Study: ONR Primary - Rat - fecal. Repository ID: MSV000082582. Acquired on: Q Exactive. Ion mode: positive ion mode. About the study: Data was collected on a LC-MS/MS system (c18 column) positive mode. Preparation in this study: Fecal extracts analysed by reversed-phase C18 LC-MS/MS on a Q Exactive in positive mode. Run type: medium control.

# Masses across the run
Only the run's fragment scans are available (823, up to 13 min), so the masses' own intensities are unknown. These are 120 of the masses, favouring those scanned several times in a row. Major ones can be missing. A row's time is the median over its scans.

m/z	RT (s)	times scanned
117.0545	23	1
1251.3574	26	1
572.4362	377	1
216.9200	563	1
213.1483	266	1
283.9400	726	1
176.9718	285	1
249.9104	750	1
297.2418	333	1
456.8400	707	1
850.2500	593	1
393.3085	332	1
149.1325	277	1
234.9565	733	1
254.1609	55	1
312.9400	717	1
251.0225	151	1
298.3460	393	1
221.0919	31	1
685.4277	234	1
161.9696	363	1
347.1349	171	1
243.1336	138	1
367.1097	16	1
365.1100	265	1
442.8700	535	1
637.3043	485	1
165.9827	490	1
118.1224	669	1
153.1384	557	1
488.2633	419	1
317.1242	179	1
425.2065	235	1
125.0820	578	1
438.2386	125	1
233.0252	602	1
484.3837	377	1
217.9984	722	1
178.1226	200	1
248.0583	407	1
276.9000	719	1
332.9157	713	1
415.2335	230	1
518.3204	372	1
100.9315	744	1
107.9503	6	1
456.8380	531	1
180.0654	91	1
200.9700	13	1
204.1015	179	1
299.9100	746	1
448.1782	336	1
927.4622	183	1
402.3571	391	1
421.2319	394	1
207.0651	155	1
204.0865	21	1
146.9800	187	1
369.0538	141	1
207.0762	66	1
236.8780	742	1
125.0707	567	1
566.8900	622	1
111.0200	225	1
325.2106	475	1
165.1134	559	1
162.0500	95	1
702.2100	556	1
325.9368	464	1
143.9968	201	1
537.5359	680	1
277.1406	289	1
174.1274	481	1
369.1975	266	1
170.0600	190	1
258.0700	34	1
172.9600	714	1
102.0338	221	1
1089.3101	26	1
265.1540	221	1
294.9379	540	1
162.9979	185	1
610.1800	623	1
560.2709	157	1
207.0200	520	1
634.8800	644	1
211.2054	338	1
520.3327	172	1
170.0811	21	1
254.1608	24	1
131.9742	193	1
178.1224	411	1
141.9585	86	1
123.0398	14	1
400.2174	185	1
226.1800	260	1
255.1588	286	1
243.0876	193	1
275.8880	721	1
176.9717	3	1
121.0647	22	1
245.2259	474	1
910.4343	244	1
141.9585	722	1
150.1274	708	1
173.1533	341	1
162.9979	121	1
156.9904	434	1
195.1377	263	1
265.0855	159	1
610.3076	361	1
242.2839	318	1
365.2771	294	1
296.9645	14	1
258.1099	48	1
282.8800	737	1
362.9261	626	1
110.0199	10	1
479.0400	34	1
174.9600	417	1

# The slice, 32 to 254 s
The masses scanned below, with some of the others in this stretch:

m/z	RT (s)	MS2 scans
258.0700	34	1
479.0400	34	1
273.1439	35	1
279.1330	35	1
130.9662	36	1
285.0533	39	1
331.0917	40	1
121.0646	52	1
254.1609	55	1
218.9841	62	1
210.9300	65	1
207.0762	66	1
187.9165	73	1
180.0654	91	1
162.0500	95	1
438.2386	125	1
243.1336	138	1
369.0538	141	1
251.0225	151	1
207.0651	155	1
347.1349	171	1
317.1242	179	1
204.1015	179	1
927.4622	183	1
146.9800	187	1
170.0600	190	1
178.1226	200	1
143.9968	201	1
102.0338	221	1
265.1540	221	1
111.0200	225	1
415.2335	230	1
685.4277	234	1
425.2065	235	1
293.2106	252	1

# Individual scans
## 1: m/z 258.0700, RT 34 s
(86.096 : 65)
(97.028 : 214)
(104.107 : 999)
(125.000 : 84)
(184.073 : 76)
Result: Formula: undetermined. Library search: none.

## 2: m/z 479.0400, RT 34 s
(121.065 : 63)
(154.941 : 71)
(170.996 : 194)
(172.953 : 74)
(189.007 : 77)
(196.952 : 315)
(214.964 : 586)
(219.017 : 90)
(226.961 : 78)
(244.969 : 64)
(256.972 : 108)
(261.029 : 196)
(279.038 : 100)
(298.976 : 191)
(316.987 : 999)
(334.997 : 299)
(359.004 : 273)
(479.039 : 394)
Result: Losses from the precursor: C6H10O5 to 316.987. Small ions: 121.065 C8H9O+. Formula: undetermined. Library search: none.

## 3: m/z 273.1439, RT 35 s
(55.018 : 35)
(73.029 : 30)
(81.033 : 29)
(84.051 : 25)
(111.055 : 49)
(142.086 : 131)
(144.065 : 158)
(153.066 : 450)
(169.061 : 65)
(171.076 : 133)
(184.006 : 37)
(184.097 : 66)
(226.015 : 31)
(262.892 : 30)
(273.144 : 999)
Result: Ion formula probably C12H21N2O5+. Another ion of the same compound would help confirm this. Confidence 0.55.
Peak assignments: 273.144 = precursor; 184.097 = C9H14NO3+; 171.076 = C7H11N2O3+; 169.061 = C7H9N2O3+; 153.066 = C7H9N2O2+; 144.065 = C6H10NO3+; 142.086 = C7H12NO2+; 111.055 = C5H7N2O+; 81.033 = C5H5O+; 73.029 = C3H5O2+; 55.018 = C3H3O+

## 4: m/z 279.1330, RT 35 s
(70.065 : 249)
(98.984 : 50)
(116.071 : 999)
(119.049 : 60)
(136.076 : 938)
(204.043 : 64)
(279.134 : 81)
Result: Likely tyrosyl-proline, NC(Cc1ccc(O)cc1)C(=O)N1CCCC1C(=O)O or a close isomer (C14H18N2O4, [M+H]+). Confidence 0.78. Class: Carboxylic acids and derivatives.
Peak assignments: 279.134 = precursor; 136.076 = C8H10NO+; 119.049 = C8H7O+; 116.071 = C5H10NO2+; 70.065 = C4H8N+

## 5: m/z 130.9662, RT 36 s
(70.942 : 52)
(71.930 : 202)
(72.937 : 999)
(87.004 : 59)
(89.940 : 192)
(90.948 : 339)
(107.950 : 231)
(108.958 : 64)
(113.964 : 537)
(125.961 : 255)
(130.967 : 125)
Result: Reads as inorganic or metal-containing ion. Confidence 0.80.

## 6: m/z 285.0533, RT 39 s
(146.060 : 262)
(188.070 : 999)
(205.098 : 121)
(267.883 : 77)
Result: Ion formula probably C11H13N2O5S+. Confidence 0.55.
Peak assignments: 205.098 = C11H13N2O2+; 188.070 = C11H10NO2+; 146.060 = C9H8NO+

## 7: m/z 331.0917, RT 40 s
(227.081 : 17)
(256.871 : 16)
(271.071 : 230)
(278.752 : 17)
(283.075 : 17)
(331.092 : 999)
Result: Losses from the precursor: C2H4O2 to 271.071. Formula candidates: C16H15N2O6+, score 0.39. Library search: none.

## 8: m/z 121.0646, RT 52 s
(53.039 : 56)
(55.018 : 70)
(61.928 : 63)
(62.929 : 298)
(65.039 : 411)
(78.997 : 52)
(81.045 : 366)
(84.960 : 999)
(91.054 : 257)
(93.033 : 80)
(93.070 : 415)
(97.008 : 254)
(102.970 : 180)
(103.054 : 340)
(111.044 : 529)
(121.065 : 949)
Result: Ion formula C8H9O+; adduct and structure open. A better scan would help confirm this.

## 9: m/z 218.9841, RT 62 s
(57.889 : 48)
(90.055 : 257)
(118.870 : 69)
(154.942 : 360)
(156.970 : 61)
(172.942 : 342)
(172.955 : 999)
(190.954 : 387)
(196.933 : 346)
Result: Reads as inorganic or metal-containing ion. Confidence 0.65.

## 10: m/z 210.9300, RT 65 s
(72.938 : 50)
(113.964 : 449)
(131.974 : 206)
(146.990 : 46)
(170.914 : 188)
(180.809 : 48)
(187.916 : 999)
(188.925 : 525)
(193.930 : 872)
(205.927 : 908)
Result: Reads as inorganic or metal-containing ion. Confidence 0.80.

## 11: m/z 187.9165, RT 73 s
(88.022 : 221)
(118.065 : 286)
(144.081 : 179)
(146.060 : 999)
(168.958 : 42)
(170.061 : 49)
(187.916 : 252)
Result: Formula: undetermined. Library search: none.

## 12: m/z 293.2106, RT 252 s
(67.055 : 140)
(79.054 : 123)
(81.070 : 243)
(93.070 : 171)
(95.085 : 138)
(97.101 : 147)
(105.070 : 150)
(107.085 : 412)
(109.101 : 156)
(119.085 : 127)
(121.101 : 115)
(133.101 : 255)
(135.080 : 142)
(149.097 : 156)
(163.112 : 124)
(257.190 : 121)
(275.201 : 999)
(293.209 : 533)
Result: [M+H-2H2O]+ of FA 18:2;O3, C18H32O5; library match, given at the level the spectrum supports. The places of the oxygens and of any double bond are not determined. Compound class: fatty acid.
Peak assignments: 293.209 = precursor; 275.201 = C18H27O2+; 257.190 = C18H25O+; 163.112 = C11H15O+; 149.097 = C10H13O+; 135.080 = C9H11O+; 133.101 = C10H13+; 121.101 = C9H13+; 119.085 = C9H11+; 109.101 = C8H13+; 107.085 = C8H11+; 105.070 = C8H9+; 97.101 = C7H13+; 95.085 = C7H11+; 93.070 = C7H9+; 81.070 = C6H9+; 79.054 = C6H7+; 67.055 = C5H7+

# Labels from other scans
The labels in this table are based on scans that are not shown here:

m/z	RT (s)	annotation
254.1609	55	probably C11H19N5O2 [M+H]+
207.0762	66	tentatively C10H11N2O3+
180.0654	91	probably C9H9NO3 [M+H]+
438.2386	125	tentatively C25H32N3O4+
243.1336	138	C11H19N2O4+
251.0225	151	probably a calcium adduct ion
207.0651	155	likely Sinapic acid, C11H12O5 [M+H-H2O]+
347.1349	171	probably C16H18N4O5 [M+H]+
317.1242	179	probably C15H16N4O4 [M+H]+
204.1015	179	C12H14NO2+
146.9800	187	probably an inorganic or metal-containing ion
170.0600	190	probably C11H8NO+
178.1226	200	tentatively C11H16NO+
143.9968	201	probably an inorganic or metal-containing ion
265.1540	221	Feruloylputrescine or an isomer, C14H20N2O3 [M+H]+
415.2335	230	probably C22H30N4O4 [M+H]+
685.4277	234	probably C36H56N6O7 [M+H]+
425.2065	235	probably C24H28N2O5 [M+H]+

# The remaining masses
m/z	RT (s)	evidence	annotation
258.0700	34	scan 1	not assigned
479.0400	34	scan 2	not assigned
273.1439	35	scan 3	tentatively C12H21N2O5+
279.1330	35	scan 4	likely tyrosyl-proline or an isomer, C14H18N2O4 [M+H]+
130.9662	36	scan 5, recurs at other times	probably an inorganic or metal-containing ion (perhaps background, or a peak's tail)
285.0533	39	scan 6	tentatively C11H13N2O5S+
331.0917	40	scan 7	not assigned
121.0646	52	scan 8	probably C8H9O+
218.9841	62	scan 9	probably an inorganic or metal-containing ion
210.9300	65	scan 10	probably an inorganic or metal-containing ion
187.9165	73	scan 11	not assigned
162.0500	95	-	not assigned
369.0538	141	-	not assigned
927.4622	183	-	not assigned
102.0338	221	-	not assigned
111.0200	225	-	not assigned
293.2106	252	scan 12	putatively FA 18:2;O3, C18H32O5 [M+H-2H2O]+